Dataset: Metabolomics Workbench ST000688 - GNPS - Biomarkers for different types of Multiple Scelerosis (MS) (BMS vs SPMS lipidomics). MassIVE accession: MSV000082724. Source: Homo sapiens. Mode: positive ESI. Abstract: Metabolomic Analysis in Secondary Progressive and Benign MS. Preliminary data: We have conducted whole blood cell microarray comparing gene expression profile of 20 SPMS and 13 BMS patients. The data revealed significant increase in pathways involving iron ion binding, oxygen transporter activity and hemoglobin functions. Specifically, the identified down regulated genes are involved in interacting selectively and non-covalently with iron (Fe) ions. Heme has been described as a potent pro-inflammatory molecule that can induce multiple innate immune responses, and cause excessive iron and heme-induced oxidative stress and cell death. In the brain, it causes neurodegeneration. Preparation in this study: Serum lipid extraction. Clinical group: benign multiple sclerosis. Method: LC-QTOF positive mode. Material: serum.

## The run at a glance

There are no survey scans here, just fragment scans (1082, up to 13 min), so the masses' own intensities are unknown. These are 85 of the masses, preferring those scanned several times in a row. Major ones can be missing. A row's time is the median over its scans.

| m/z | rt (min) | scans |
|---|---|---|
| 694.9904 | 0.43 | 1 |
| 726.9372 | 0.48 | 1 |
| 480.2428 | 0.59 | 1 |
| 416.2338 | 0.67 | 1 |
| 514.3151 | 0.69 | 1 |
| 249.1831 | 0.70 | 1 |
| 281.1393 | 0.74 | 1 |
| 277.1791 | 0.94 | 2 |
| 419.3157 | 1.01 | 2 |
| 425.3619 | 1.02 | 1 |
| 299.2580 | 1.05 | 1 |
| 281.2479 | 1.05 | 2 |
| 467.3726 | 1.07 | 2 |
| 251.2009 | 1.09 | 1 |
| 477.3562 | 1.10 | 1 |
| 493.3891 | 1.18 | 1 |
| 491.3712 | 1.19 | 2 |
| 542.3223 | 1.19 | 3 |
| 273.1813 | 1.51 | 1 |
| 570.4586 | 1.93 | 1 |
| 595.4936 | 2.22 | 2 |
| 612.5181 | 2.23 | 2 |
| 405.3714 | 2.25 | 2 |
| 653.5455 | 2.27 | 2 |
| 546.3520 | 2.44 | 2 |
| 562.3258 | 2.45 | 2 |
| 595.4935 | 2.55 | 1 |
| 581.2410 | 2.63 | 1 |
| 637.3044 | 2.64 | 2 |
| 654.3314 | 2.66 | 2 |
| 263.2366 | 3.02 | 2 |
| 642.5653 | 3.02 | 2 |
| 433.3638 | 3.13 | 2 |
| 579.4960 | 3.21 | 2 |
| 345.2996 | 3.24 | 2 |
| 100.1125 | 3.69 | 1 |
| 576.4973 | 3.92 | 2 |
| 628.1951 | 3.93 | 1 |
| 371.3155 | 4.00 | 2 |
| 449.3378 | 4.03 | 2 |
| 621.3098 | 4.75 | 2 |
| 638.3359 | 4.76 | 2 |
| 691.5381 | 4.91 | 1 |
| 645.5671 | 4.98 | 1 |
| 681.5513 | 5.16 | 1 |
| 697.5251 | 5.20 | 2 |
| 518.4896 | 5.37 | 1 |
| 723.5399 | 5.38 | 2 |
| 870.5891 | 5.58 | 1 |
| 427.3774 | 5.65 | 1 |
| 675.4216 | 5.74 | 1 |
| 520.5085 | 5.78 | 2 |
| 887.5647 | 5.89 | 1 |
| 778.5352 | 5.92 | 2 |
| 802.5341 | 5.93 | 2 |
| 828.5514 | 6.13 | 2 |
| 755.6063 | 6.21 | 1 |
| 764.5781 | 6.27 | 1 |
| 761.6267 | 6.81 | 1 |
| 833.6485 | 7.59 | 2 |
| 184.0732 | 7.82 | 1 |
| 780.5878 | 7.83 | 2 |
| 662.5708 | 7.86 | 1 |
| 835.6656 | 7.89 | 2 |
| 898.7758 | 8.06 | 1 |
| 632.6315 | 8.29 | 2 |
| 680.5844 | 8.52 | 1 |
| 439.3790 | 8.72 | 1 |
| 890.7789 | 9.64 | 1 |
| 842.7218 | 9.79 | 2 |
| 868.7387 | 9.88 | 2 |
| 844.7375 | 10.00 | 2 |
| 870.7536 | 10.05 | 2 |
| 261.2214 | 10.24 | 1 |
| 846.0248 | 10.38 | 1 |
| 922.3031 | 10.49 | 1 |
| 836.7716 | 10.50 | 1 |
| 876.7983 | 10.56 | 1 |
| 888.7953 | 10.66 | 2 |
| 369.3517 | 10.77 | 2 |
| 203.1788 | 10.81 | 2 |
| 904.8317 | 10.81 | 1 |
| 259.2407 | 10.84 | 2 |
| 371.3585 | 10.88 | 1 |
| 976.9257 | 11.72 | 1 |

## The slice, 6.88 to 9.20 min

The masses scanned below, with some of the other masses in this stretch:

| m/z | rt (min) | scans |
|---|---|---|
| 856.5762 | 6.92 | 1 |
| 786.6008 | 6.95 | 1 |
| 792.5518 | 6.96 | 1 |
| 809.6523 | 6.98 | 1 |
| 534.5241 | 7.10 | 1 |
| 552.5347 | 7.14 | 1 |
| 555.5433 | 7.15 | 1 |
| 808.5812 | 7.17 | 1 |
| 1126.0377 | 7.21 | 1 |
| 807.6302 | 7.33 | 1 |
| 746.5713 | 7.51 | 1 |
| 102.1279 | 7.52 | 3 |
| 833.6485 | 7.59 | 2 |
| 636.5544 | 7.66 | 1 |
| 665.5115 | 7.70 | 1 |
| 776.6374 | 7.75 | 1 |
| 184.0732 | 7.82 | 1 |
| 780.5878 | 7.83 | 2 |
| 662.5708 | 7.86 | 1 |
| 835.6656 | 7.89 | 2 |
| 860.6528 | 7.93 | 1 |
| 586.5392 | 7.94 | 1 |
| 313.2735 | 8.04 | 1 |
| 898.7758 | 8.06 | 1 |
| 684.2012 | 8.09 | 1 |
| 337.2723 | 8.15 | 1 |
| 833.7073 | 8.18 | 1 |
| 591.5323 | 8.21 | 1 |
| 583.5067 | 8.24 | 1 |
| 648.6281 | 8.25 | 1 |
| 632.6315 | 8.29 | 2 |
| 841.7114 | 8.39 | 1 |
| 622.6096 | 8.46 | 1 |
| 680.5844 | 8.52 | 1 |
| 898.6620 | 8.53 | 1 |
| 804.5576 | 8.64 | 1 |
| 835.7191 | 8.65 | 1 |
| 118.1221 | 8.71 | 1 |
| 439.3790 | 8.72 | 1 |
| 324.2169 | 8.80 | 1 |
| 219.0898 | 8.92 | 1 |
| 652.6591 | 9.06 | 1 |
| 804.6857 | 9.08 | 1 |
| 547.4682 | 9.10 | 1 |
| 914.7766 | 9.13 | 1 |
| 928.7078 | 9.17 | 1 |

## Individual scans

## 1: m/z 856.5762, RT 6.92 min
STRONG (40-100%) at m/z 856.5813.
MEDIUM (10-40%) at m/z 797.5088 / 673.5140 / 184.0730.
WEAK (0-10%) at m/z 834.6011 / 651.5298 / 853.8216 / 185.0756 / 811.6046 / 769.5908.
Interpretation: Probably PC 40:6, C48H84NO8P, as [M+Na]+. This scan alone may not settle the call.
Peaks: 856.5813 precursor | 797.5088 C45H75NaO8P+

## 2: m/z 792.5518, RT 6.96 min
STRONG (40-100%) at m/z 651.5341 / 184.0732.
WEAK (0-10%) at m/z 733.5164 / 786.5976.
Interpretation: Ion formula probably C45H79NO8P+. Class: Glycerophospholipids. This scan alone may not settle the call.
Peaks: 733.5164 C43H74O7P+ | 651.5341 C43H71O4+ | 184.0732 C5H15NO4P+

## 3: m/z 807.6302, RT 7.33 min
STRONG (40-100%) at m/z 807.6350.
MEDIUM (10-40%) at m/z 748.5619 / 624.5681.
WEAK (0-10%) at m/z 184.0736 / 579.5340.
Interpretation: Probably SM 40:2;O2, C45H89N2O6P, as [M+Na]+. This scan alone may not settle the call.
Peaks: 807.6350 precursor | 748.5619 C42H80NNaO6P+

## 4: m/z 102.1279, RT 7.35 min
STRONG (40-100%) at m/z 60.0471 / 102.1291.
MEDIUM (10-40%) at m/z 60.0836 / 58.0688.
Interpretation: Ion formula probably C6H16N+. Some main peaks are unassigned, so the spectrum may be mixed.

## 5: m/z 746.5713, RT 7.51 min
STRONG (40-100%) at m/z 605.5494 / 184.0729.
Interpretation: Ion formula probably C41H81NO8P+. Class: Glycerophospholipids.
Peaks: 605.5494 C39H73O4+ | 184.0729 C5H15NO4P+

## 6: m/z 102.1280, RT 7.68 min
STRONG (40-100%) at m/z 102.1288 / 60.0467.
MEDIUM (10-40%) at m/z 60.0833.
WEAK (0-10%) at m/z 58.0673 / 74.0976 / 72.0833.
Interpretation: Ion formula probably C6H16N+.

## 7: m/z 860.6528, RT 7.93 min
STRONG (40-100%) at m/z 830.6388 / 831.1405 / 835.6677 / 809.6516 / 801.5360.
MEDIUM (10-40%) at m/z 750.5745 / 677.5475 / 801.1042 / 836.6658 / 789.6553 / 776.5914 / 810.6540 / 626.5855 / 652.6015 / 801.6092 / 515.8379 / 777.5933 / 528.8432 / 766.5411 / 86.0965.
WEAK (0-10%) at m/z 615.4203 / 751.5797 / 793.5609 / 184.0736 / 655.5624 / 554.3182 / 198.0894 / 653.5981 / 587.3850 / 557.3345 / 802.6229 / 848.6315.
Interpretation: Losses from the precursor: CH2O to 830.6388. Fragments with one fitting formula: 86.0965 C5H12N+.

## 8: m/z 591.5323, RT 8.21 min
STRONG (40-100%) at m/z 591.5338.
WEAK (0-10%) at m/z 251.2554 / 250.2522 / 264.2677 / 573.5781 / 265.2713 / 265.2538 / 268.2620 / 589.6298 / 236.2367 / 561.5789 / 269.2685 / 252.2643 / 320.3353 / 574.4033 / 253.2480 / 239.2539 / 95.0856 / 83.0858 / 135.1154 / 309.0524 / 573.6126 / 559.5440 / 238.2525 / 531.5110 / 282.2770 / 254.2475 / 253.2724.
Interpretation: Fragments with one fitting formula: 95.0856 C7H11+, 83.0858 C6H11+.

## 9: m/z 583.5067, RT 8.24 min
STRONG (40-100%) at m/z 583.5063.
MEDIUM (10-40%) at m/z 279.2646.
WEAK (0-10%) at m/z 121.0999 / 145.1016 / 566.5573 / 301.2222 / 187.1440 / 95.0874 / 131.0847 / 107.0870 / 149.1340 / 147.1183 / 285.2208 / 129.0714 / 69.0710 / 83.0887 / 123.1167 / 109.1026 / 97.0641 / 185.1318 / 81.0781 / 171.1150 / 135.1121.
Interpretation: Fragments with one fitting formula: 145.1016 C11H13+, 135.1121 C5H15N2O2+, 123.1167 C9H15+, 69.0710 C5H9+.

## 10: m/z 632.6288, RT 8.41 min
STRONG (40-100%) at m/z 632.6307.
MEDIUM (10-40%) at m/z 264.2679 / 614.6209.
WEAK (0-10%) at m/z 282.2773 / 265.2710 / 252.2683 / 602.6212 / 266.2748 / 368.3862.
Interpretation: Probably Cer 42:1;O2, C42H83NO3, as [M+H-H2O]+.
Peaks: 632.6307 precursor | 614.6209 C42H80NO+ | 602.6212 C41H80NO+ | 368.3862 C24H50NO+ | 282.2773 C18H36NO+ | 264.2679 C18H34N+ | 252.2683 C17H34N+

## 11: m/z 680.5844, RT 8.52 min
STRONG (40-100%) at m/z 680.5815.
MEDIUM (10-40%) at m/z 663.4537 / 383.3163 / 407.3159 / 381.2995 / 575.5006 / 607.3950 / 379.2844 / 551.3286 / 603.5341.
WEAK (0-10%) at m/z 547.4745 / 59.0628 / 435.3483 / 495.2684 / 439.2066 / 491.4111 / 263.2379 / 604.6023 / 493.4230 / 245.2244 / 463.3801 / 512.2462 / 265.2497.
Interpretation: The ion is C41H78NO6+. Class: Glycerolipids.
Peaks: 680.5815 precursor | 603.5341 C39H71O4+ | 575.5006 C37H67O4+ | 493.4230 C31H57O4+ | 491.4111 C31H55O4+ | 463.3801 C29H51O4+ | 435.3483 C27H47O4+ | 407.3159 C25H43O4+ | 383.3163 C23H43O4+ | 381.2995 C23H41O4+ | 379.2844 C23H39O4+ | 263.2379 C18H31O+ | 245.2244 C18H29+

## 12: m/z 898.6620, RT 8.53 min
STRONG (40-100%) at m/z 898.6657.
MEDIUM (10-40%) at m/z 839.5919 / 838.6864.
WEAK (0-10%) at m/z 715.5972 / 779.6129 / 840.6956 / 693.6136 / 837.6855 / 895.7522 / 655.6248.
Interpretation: C52H94NNaO7P+; most likely C52H94NO7P as [M+Na]+. No structure assigned. Class: Glycerophospholipids.
Peaks: 898.6657 precursor | 839.5919 C49H85NaO7P+

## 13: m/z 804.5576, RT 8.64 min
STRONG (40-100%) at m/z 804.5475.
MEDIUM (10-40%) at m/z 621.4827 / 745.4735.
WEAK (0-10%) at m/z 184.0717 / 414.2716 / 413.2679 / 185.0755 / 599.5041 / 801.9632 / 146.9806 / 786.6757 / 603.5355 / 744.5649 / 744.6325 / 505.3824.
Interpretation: Ion formula probably C46H79NO8P+. Class: Glycerophospholipids.
Peaks: 804.5475 precursor | 603.5355 C39H71O4+ | 599.5041 C39H67O4+

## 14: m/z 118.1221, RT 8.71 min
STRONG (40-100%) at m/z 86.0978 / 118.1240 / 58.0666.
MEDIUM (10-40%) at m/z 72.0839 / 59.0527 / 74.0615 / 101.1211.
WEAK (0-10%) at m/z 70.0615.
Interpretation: Ion formula probably C6H16NO+. This spectrum alone may not be enough to confirm it.

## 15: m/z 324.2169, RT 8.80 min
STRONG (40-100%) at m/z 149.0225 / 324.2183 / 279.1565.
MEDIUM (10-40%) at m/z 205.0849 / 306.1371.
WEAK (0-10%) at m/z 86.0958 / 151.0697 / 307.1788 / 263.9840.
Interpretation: Ion formula probably C18H30NO4+. This spectrum alone may not be enough to confirm it.
Peaks: 324.2183 precursor | 149.0225 C8H5O3+
Structure candidates for C18H26O4 [M+NH4]+, most likely first: Dipentyl phthalate, CCCCCOC(=O)c1ccccc1C(=O)OCCCCC (0.28) | something else (0.72)

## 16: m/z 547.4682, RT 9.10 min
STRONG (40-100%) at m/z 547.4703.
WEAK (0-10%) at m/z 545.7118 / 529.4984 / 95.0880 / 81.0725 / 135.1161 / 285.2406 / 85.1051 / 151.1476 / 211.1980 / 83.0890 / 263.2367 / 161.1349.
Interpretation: Fragments with one fitting formula: 151.1476 C11H19+, 135.1161 C10H15+.

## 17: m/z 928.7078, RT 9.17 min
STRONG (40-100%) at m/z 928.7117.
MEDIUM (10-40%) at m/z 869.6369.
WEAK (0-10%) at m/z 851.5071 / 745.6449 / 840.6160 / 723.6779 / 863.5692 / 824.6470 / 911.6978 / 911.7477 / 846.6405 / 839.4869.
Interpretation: Ion formula probably C54H100NNaO7P+. This scan alone may not settle the call.
Peaks: 928.7117 precursor | 869.6369 C51H91NaO7P+

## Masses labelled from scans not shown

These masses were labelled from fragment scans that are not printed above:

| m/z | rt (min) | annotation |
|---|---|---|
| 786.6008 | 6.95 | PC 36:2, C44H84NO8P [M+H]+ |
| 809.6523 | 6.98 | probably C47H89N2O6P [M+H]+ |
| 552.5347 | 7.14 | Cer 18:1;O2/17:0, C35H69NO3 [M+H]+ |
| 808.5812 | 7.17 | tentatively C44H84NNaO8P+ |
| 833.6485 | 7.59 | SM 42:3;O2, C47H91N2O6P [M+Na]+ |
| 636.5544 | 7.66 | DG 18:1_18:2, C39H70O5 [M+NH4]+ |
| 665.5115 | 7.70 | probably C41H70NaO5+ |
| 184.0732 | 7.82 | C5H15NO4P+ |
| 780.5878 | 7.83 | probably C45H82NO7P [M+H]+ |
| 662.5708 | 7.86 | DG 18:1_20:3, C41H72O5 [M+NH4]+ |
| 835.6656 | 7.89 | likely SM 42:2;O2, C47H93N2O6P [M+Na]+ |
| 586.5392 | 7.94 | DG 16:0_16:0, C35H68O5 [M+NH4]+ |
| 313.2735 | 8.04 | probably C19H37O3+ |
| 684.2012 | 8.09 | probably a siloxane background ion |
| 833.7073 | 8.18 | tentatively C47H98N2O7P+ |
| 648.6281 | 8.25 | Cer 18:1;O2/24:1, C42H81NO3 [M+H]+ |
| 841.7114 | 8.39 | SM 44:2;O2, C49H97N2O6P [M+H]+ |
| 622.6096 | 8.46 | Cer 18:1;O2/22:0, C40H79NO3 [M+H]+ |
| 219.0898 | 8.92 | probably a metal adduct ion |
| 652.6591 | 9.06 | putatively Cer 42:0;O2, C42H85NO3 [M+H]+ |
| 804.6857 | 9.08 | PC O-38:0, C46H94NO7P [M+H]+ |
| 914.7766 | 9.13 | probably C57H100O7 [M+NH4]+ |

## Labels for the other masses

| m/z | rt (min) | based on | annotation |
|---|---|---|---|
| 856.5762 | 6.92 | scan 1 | likely PC 40:6, C48H84NO8P [M+Na]+ |
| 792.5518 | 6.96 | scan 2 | tentatively C45H79NO8P+ |
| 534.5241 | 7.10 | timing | probably [M+H-H2O]+ of the molecule that gives 552.5347 (Cer 18:1;O2/17:0) |
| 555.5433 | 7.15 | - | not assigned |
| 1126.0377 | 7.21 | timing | probably [2M+Na]+ of the molecule that gives 552.5347 (Cer 18:1;O2/17:0) |
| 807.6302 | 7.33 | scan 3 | likely SM 40:2;O2, C45H89N2O6P [M+Na]+ |
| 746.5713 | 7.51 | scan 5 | tentatively C41H81NO8P+ |
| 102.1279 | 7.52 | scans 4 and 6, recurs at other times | tentatively C6H16N+ (the spectrum may be mixed) (perhaps background, or a peak's tail) |
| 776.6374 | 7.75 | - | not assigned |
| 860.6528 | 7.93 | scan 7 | not assigned |
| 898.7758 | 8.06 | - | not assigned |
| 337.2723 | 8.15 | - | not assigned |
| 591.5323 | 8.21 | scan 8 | not assigned |
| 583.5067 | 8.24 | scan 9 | not assigned |
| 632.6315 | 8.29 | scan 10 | likely Cer 42:1;O2, C42H83NO3 [M+H-H2O]+ |
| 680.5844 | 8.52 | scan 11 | C41H78NO6+ |
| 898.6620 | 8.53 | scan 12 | probably C52H94NO7P [M+Na]+ |
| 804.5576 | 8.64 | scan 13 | tentatively C46H79NO8P+ |
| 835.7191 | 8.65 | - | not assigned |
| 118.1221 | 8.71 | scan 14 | tentatively C6H16NO+ |
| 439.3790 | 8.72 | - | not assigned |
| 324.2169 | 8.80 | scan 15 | tentatively C18H30NO4+ |
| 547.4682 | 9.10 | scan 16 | not assigned |
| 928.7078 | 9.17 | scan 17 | tentatively C54H100NNaO7P+ |

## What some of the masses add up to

- At 7.14 min, 3 masses probably come from one molecule, Cer 18:1;O2/17:0 (C35H69NO3): 552.5347 [M+H]+, 534.5241 [M+H-H2O]+ and 1126.0377 [2M+Na]+.